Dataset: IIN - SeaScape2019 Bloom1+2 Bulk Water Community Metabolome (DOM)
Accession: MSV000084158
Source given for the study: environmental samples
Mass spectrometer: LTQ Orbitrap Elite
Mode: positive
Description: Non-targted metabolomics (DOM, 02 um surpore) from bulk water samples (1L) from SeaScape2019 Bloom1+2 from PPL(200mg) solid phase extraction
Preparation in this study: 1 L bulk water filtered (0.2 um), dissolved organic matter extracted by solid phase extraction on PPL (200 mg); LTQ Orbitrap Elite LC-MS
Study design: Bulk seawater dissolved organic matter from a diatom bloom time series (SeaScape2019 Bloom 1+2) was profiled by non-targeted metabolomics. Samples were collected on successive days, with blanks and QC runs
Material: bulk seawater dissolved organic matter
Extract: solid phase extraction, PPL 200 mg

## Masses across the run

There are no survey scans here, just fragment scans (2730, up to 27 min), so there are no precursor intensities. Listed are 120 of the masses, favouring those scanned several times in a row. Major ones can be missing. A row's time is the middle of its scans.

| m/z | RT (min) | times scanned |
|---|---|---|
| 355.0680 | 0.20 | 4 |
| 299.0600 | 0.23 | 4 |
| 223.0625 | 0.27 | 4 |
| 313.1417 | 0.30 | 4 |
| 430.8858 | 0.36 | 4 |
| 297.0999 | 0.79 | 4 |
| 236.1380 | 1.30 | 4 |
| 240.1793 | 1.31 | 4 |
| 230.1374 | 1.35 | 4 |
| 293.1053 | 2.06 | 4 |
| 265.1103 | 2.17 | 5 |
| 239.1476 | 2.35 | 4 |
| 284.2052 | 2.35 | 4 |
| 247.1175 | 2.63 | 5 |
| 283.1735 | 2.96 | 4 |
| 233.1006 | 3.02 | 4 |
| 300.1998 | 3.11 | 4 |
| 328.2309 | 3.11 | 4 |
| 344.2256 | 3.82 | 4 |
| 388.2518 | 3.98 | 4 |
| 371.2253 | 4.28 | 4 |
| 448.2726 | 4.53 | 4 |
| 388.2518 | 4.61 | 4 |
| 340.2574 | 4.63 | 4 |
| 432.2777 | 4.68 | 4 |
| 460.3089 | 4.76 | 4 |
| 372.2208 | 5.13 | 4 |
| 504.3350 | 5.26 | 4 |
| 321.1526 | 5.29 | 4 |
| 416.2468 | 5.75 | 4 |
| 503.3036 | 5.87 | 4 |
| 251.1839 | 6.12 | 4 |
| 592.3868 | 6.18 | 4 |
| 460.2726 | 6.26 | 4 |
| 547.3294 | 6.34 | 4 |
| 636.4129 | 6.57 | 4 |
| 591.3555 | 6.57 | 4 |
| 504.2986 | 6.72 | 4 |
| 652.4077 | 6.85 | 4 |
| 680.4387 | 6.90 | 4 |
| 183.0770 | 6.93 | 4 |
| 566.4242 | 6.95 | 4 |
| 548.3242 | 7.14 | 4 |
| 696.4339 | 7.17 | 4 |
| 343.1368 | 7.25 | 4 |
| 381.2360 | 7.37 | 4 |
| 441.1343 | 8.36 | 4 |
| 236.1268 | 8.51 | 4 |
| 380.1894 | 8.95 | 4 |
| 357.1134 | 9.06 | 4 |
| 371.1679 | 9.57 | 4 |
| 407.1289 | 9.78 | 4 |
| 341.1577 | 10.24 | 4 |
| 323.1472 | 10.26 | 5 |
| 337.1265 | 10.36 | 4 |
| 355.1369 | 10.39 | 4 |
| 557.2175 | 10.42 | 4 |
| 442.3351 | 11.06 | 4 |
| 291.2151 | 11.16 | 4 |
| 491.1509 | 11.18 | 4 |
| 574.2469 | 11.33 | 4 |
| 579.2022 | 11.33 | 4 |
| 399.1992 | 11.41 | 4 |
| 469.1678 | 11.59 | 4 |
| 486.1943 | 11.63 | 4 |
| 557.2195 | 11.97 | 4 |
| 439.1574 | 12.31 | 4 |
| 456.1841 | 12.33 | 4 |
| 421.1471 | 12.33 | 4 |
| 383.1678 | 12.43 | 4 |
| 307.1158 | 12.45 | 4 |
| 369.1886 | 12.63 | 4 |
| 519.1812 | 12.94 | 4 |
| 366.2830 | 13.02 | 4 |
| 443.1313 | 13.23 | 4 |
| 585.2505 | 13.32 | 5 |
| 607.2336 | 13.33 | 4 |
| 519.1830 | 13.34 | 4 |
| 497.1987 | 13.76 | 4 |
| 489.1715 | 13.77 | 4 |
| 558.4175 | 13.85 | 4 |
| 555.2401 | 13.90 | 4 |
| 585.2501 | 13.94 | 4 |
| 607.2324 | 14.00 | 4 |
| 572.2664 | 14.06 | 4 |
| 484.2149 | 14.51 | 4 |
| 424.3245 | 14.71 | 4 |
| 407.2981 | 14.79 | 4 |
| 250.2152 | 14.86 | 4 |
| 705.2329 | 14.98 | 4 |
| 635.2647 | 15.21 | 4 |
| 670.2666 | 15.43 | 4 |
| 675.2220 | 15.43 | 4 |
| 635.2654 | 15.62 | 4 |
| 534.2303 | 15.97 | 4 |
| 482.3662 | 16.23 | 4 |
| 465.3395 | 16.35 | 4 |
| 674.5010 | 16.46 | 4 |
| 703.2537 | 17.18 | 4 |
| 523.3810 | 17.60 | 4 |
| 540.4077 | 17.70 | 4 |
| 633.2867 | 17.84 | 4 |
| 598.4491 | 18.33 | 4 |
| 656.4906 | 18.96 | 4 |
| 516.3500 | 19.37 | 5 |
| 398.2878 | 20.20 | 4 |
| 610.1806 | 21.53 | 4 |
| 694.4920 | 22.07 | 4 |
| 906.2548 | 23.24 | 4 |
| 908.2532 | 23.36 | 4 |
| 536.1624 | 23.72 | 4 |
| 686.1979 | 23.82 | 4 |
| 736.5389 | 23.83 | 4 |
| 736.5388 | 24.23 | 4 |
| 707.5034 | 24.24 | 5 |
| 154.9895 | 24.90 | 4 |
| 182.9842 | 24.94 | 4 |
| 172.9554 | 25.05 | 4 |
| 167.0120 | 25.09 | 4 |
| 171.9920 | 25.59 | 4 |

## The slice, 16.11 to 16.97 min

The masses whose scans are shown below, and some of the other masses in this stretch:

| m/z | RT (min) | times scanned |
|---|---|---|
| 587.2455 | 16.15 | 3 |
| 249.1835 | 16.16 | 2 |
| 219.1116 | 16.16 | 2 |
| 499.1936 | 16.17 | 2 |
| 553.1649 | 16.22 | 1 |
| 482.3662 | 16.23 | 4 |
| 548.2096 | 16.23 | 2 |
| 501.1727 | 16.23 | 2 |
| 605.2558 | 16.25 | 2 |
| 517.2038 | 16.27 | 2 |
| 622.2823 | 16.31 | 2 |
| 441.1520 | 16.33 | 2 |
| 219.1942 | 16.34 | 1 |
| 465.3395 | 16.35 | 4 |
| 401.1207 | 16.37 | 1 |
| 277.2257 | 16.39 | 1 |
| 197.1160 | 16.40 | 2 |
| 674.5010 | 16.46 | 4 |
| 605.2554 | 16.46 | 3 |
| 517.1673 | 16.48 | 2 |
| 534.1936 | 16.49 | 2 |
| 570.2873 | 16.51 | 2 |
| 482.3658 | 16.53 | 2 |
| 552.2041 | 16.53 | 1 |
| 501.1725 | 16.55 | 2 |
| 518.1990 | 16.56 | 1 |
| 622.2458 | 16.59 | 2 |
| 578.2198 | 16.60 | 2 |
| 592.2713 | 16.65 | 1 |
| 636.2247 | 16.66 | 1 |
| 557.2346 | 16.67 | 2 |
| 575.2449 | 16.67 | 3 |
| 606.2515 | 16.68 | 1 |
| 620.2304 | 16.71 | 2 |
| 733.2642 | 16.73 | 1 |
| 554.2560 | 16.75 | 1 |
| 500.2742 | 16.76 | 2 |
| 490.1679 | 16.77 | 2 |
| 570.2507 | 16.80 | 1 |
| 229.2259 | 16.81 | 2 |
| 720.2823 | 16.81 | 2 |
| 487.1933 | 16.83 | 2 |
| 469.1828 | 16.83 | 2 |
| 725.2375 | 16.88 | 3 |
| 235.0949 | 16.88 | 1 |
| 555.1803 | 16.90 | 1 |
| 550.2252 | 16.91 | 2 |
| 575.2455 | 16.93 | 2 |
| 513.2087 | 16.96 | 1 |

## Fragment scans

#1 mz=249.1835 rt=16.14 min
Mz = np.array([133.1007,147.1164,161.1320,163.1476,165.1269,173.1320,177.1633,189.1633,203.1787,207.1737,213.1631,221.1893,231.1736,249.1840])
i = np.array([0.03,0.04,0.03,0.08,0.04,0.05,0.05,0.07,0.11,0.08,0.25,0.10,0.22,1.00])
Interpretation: Peaks explained: 231.1736 C16H23O+, 213.1631 C16H21+, 203.1787 C15H23+. Likely formula C16H24O2 ([M+H]+, ion C16H25O2+). Confidence 0.77.

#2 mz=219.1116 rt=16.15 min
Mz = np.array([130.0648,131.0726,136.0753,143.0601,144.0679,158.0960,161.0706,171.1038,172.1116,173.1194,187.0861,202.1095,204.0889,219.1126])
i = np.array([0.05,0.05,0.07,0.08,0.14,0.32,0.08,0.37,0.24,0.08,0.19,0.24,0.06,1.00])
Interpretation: Likely formula C12H14N2O2 ([M+H]+, ion C12H15N2O2+). Confidence 0.94.

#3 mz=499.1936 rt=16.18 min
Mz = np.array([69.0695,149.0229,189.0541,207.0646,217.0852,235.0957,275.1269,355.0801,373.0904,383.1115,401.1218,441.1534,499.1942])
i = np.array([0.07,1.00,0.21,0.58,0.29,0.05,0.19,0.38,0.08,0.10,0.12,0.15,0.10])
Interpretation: Fragment formulas: 355.0801 C19H15O7+, 275.1269 C16H19O4+, 217.0852 C13H13O3+, 207.0646 C11H11O4+, 189.0541 C11H9O3+, 149.0229 C8H5O3+. Best ion formula, uncertain: C27H31O9+. Confidence 0.84.

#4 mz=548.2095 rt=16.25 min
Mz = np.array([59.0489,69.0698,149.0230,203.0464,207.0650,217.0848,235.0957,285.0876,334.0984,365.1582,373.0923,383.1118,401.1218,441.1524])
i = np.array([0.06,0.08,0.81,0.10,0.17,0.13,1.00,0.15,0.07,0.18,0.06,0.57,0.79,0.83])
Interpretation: Fragment formulas: 441.1524 C24H25O8+, 401.1218 C21H21O8+, 235.0957 C13H15O4+, 149.0230 C8H5O3+. Likely formula C27H30O11 ([M+NH4]+, ion C27H34NO11+). Confidence 0.98.

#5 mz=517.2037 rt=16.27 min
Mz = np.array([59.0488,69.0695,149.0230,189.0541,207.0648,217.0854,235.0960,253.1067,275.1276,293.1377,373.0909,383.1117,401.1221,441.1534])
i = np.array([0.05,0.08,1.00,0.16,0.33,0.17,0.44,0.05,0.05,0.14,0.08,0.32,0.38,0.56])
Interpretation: Fragment formulas: 441.1534 C24H25O8+, 235.0960 C13H15O4+, 149.0230 C8H5O3+. Best ion formula, uncertain: C27H33O10+. Confidence 0.81.

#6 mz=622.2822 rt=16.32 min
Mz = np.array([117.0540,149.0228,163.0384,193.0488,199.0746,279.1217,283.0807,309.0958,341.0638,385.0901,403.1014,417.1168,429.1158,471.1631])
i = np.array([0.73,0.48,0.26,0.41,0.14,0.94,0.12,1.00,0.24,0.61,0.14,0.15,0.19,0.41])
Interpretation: Assigned ions: 309.0958 C15H17O7+, 279.1217 C15H19O5+, 149.0228 C8H5O3+, 117.0540 C5H9O3+. Likely formula C31H40O12 ([M+NH4]+, ion C31H44NO12+). Confidence 0.96.

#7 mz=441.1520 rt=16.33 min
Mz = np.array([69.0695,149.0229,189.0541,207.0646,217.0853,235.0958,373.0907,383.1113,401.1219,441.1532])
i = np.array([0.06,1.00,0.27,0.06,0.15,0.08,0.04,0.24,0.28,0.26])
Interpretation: The ion is C24H25O8+. Confidence 0.94. Likely class: Benzene and substituted derivatives.

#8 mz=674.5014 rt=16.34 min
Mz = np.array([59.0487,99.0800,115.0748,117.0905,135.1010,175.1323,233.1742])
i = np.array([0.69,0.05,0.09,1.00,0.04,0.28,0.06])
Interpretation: Fragment formulas: 117.0905 C6H13O2+, 59.0487 C3H7O+. C33H68O12, seen as [M+NH4]+; assigned to PPG (11), CC(O)COC(C)COC(C)COC(C)COC(C)COC(C)COC(C)COC(C)COC(C)COC(C)COC(C)CO. Confidence 0.93. Likely class: Organooxygen compounds.
Possible structures for C33H68O12 [M+NH4]+ (probability):
  PPG (11), CC(O)COC(C)COC(C)COC(C)COC(C)COC(C)COC(C)COC(C)COC(C)COC(C)COC(C)CO: 93%
  not listed: 7%

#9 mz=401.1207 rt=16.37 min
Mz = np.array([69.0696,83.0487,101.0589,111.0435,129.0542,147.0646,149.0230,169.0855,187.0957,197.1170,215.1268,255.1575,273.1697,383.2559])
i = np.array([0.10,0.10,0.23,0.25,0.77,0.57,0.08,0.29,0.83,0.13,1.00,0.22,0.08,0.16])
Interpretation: Fragments: 187.0957 C9H15O4+, 169.0855 C9H13O3+, 147.0646 C6H11O4+, 129.0542 C6H9O3+. Best ion formula, uncertain: C21H21O8+. Confidence 0.81.

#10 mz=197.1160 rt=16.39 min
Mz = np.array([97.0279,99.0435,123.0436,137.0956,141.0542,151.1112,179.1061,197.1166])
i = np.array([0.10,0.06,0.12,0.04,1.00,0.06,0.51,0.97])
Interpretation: Peaks explained: 179.1061 C11H15O2+, 141.0542 C7H9O3+. Likely formula C11H16O3 ([M+H]+, ion C11H17O3+). Confidence 0.77.

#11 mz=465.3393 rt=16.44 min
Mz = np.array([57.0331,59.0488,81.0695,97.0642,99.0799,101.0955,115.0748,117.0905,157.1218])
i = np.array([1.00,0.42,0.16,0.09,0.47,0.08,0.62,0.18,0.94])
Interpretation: Fragments: 157.1218 C9H17O2+, 115.0748 C6H11O2+, 57.0331 C3H5O+. The ion is C24H49O8+. Confidence 0.99. Likely class: Organooxygen compounds.

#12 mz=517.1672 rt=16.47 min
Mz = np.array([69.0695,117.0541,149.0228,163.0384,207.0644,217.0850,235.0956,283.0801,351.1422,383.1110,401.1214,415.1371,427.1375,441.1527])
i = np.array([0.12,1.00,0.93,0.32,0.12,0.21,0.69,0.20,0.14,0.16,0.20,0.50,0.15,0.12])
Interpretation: Assigned product ions: 415.1371 C22H23O8+, 235.0956 C13H15O4+, 217.0850 C13H13O3+, 163.0384 C9H7O3+, 149.0228 C8H5O3+, 117.0541 C5H9O3+. The ion is C26H29O11+. Confidence 0.94.

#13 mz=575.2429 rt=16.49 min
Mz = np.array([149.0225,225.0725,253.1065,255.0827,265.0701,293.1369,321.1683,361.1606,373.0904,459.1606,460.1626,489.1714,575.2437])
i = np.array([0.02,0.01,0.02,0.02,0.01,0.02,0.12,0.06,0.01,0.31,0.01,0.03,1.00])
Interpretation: Assigned ions: 489.1714 C23H30NaO10+, 459.1606 C22H28NaO9+, 361.1606 C18H26NaO6+, 321.1683 C18H25O5+, 255.0827 C10H16NaO6+, 253.1065 C13H17O5+. Likely formula C28H40O11 ([M+Na]+, ion C28H40NaO11+). Confidence 0.93.

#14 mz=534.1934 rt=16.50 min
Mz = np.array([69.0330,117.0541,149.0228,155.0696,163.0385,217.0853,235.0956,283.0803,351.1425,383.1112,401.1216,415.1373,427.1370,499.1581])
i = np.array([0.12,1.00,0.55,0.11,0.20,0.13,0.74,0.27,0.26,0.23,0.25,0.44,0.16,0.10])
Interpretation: Assigned product ions: 235.0956 C13H15O4+, 117.0541 C5H9O3+. Likely formula C26H28O11 ([M+NH4]+, ion C26H32NO11+). Confidence 0.96.

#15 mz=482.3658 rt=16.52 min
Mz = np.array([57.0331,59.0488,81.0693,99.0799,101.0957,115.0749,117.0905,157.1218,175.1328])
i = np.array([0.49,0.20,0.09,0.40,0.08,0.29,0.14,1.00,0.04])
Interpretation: Fragment formulas: 157.1218 C9H17O2+, 57.0331 C3H5O+. Likely formula C24H48O8 ([M+NH4]+, ion C24H52NO8+). Confidence 0.88. Likely class: Organooxygen compounds.
Possible structures for C24H48O8 [M+NH4]+ (probability):
  C=CCOCC(C)OCC(C)OCC(C)OCC(C)OCC(C)OCC(C)OCC(C)O (in silico): 22%
  not listed: 78%

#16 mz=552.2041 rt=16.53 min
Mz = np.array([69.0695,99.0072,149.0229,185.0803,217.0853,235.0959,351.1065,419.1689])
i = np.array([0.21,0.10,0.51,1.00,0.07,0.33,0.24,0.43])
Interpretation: Assigned product ions: 419.1689 C22H27O8+, 351.1065 C17H19O8+, 235.0959 C13H15O4+, 185.0803 C9H13O4+, 149.0229 C8H5O3+, 69.0695 C5H9+. Best ion formula, uncertain: C26H34NO12+. Confidence 0.51.

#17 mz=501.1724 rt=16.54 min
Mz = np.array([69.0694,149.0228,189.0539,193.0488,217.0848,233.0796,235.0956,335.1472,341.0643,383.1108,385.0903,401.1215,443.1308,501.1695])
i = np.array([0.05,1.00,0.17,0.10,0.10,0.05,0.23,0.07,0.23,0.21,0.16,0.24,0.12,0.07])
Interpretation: Peaks explained: 401.1215 C21H21O8+, 341.0643 C18H13O7+, 235.0956 C13H15O4+, 149.0228 C8H5O3+. Likely formula C26H28O10 ([M+H]+, ion C26H29O10+). Confidence 0.87.

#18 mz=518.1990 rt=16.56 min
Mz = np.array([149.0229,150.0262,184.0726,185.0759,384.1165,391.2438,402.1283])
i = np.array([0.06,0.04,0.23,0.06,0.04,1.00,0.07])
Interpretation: The ion is C26H32NO10+. A better scan would help confirm this. Much of the strong signal is not assigned to this ion.

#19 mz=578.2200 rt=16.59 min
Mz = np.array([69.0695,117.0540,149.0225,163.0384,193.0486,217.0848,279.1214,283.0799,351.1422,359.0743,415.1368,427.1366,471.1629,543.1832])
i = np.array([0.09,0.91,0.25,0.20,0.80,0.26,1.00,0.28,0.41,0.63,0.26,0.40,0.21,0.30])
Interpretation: Peaks explained: 279.1214 C15H19O5+, 117.0540 C5H9O3+. Likely formula C28H32O12 ([M+NH4]+, ion C28H36NO12+). Confidence 0.97.

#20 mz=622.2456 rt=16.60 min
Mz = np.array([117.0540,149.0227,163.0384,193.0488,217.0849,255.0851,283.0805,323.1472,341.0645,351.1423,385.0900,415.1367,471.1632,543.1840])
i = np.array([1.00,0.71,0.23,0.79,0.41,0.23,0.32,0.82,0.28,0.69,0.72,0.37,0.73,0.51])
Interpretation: Fragments: 323.1472 C17H23O6+, 193.0488 C10H9O4+, 117.0540 C5H9O3+. Likely formula C30H36O13 ([M+NH4]+, ion C30H40NO13+). Confidence 0.97. Likely class: Carboxylic acids and derivatives.

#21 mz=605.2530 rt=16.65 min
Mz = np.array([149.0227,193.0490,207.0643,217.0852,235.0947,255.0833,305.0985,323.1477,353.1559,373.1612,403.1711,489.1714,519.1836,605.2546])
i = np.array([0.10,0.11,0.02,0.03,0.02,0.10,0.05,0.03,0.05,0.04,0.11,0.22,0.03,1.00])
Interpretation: Peaks explained: 489.1714 C23H30NaO10+, 403.1711 C20H28NaO7+. Likely formula C29H42O12 ([M+Na]+, ion C29H42NaO12+). Confidence 0.86.

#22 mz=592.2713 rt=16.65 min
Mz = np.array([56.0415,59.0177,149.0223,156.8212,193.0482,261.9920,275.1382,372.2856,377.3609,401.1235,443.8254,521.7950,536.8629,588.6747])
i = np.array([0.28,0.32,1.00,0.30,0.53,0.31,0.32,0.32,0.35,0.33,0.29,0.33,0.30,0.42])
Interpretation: Best ion formula, uncertain: C30H42NO11+. A better scan would help confirm this.

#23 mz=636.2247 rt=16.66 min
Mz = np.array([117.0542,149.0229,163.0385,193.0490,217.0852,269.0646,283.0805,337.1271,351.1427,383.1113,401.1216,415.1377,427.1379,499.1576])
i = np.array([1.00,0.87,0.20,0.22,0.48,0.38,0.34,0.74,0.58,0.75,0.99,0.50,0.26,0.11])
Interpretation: Likely formula C30H34O14 ([M+NH4]+, ion C30H38NO14+). Another ion of the same compound would help confirm this. Confidence 0.74.

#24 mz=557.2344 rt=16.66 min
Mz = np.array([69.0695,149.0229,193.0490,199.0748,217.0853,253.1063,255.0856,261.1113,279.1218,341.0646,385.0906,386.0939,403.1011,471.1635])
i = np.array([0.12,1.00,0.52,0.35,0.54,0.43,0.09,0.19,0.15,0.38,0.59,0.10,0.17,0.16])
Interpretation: Peaks explained: 385.0906 C20H17O8+, 217.0853 C13H13O3+, 193.0490 C10H9O4+, 149.0229 C8H5O3+. Best ion formula, uncertain: C30H37O10+. Confidence 0.57.

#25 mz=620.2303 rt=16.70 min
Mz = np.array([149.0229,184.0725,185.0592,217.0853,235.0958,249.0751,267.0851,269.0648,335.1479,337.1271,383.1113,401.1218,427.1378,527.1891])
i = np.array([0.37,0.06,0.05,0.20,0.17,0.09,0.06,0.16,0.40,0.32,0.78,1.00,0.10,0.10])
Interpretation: Assigned product ions: 401.1218 C21H21O8+, 383.1113 C21H19O7+. Likely formula C30H34O13 ([M+NH4]+, ion C30H38NO13+). Confidence 0.88.

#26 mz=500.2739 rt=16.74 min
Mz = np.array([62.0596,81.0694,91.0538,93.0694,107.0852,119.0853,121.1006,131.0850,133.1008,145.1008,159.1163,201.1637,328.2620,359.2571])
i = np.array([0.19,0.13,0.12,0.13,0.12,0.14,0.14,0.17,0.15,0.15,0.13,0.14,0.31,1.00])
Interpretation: Assigned ions: 359.2571 C23H35O3+, 328.2620 C22H34NO+, 145.1008 C11H13+, 133.1008 C10H13+, 131.0850 C10H11+, 62.0596 C2H8NO+. Lipid: LPE 20:5 (C25H42NO7P, [M+H]+). The chain is known only by its carbons and double bonds.

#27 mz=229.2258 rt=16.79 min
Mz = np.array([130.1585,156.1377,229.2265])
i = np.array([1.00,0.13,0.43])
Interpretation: Fragments: 156.1377 C9H18NO+, 130.1585 C8H20N+. Likely formula C13H28N2O ([M+H]+, ion C13H29N2O+). Confidence 0.99.
Possible structures for C13H28N2O [M+H]+ (probability):
  1,1,3-tributylurea, CCCCNC(=O)N(CCCC)CCCC: 28%
  not listed: 72%

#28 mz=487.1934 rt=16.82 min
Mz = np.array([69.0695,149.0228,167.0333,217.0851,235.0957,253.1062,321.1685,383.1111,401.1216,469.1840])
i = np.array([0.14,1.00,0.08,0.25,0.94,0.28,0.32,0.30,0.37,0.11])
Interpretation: Fragment formulas: 235.0957 C13H15O4+, 149.0228 C8H5O3+. The ion is C26H31O9+. Confidence 0.94.

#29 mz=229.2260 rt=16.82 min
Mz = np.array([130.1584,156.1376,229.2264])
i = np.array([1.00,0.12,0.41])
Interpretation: Likely formula C13H28N2O ([M+H]+, ion C13H29N2O+). Confidence 0.99.
Possible structures for C13H28N2O [M+H]+ (probability):
  1,1,3-tributylurea, CCCCNC(=O)N(CCCC)CCCC: 28%
  not listed: 72%

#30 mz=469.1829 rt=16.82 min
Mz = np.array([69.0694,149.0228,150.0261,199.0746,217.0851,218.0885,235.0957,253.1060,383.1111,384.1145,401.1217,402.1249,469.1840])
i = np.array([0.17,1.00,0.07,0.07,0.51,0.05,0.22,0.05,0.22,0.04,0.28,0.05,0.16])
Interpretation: Assigned ions: 401.1217 C21H21O8+, 217.0851 C13H13O3+, 149.0228 C8H5O3+. Best ion formula, uncertain: C26H29O8+. Confidence 0.58.

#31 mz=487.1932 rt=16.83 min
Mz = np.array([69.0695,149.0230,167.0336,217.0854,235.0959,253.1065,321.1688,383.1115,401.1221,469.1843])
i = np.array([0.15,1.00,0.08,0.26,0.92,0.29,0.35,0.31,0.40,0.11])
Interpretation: Assigned product ions: 235.0959 C13H15O4+, 149.0230 C8H5O3+. The ion is C26H31O9+. Confidence 0.94.

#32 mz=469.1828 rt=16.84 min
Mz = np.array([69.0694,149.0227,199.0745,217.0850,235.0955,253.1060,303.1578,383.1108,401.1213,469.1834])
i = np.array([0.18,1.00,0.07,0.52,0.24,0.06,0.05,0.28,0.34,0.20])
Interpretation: Fragment formulas: 401.1213 C21H21O8+, 383.1108 C21H19O7+, 217.0850 C13H13O3+, 149.0227 C8H5O3+. Best ion formula, uncertain: C26H29O8+. Confidence 0.58.

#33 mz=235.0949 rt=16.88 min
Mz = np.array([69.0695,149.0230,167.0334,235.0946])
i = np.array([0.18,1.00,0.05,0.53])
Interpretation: Fragments: 149.0230 C8H5O3+, 69.0695 C5H9+. The ion is C13H15O4+. Confidence 0.99.

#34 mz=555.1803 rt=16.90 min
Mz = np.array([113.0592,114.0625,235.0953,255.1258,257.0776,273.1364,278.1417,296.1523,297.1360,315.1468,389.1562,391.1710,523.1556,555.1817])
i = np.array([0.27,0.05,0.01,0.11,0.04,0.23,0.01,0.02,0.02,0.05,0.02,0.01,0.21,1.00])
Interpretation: Likely formula C27H32O11 ([M+Na]+, ion C27H32NaO11+). A better scan would help confirm this. Confidence 0.81.

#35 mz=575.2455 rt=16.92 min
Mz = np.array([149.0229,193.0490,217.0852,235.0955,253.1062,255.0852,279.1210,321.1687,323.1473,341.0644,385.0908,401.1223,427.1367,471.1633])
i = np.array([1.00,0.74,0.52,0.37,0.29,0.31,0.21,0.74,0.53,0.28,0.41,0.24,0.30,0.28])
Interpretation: Fragment formulas: 323.1473 C17H23O6+, 321.1687 C18H25O5+, 193.0490 C10H9O4+, 149.0229 C8H5O3+. Likely formula C30H38O11 ([M+H]+, ion C30H39O11+). Confidence 0.95.

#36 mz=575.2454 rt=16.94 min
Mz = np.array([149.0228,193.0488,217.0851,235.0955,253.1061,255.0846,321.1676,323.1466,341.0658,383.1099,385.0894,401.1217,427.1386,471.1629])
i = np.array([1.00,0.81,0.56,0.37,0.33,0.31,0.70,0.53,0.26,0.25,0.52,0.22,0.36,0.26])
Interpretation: Likely formula C30H38O11 ([M+H]+, ion C30H39O11+). Confidence 0.95.

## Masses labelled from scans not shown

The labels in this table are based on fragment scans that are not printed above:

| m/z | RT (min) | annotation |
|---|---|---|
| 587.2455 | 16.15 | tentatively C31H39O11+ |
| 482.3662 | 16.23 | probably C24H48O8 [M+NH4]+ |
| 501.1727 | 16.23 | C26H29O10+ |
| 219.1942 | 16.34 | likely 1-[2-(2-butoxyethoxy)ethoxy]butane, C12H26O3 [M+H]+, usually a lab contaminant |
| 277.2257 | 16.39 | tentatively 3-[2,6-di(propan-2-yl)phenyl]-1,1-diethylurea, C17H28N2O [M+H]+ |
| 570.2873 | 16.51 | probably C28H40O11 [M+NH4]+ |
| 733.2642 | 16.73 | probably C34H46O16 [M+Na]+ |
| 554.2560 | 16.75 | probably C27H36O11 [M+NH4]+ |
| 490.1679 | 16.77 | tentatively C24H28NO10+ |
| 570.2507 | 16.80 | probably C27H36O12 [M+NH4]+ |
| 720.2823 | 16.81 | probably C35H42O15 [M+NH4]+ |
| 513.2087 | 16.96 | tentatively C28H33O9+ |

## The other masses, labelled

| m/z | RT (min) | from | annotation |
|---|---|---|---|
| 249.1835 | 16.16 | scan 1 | probably C16H24O2 [M+H]+ |
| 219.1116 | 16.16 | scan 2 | probably C12H14N2O2 [M+H]+ |
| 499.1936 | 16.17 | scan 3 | tentatively C27H31O9+ |
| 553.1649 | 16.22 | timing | probably [M+Na]+ of the molecule that gives 548.2096 (C27H30O11) |
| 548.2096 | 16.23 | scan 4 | probably C27H30O11 [M+NH4]+ |
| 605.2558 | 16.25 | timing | probably [M+H]+ of the molecule that gives 622.2823 (C31H40O12) |
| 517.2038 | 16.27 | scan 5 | tentatively C27H33O10+ |
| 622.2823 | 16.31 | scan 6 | probably C31H40O12 [M+NH4]+ |
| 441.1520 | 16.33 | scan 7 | C24H25O8+ |
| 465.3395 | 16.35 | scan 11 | C24H49O8+ |
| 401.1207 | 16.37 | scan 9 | tentatively C21H21O8+ |
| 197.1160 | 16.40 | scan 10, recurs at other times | probably C11H16O3 [M+H]+ (perhaps background, or a peak's tail) |
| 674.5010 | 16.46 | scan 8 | PPG (11), C33H68O12 [M+NH4]+, usually a lab contaminant |
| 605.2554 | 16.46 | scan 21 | probably C29H42O12 [M+Na]+ |
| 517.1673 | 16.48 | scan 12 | C26H29O11+ |
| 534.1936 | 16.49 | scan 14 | probably C26H28O11 [M+NH4]+ |
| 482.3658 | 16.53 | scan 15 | probably C24H48O8 [M+NH4]+ |
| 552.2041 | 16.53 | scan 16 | tentatively C26H34NO12+ |
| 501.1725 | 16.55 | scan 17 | probably C26H28O10 [M+H]+ |
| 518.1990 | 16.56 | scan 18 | probably C26H32NO10+ (the spectrum may be mixed) |
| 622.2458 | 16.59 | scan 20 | probably C30H36O13 [M+NH4]+ |
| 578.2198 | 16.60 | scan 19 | probably C28H32O12 [M+NH4]+ |
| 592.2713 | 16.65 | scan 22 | tentatively C30H42NO11+ |
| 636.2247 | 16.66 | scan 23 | probably C30H34O14 [M+NH4]+ |
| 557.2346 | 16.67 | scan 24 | tentatively C30H37O10+ |
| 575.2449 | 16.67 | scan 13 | probably C28H40O11 [M+Na]+ |
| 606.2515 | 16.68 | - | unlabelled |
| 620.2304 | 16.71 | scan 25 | probably C30H34O13 [M+NH4]+ |
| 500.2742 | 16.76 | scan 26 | LPE 20:5, C25H42NO7P [M+H]+ |
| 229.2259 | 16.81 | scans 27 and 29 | probably C13H28N2O [M+H]+ |
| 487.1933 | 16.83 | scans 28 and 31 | C26H31O9+ |
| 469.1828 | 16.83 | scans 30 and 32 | tentatively C26H29O8+ |
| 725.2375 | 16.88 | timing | probably [M+Na]+ of the molecule that gives 720.2823 (C35H42O15) |
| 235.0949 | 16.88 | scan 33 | C13H15O4+ |
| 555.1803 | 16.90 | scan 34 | probably C27H32O11 [M+Na]+ |
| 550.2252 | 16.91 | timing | probably [M+NH4]+ of the molecule that gives 555.1803 (C27H32O11) |
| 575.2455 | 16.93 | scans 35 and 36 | probably C30H38O11 [M+H]+ |

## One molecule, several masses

- At 16.23 min, 2 masses probably come from one molecule, C27H30O11: 548.2096 [M+NH4]+ and 553.1649 [M+Na]+.
- At 16.31 min, 2 masses probably come from one molecule, C31H40O12: 622.2823 [M+NH4]+ and 605.2558 [M+H]+.
- At 16.81 min, 2 masses probably come from one molecule, C35H42O15: 720.2823 [M+NH4]+ and 725.2375 [M+Na]+.
- At 16.90 min, 2 masses probably come from one molecule, C27H32O11: 555.1803 [M+Na]+ and 550.2252 [M+NH4]+.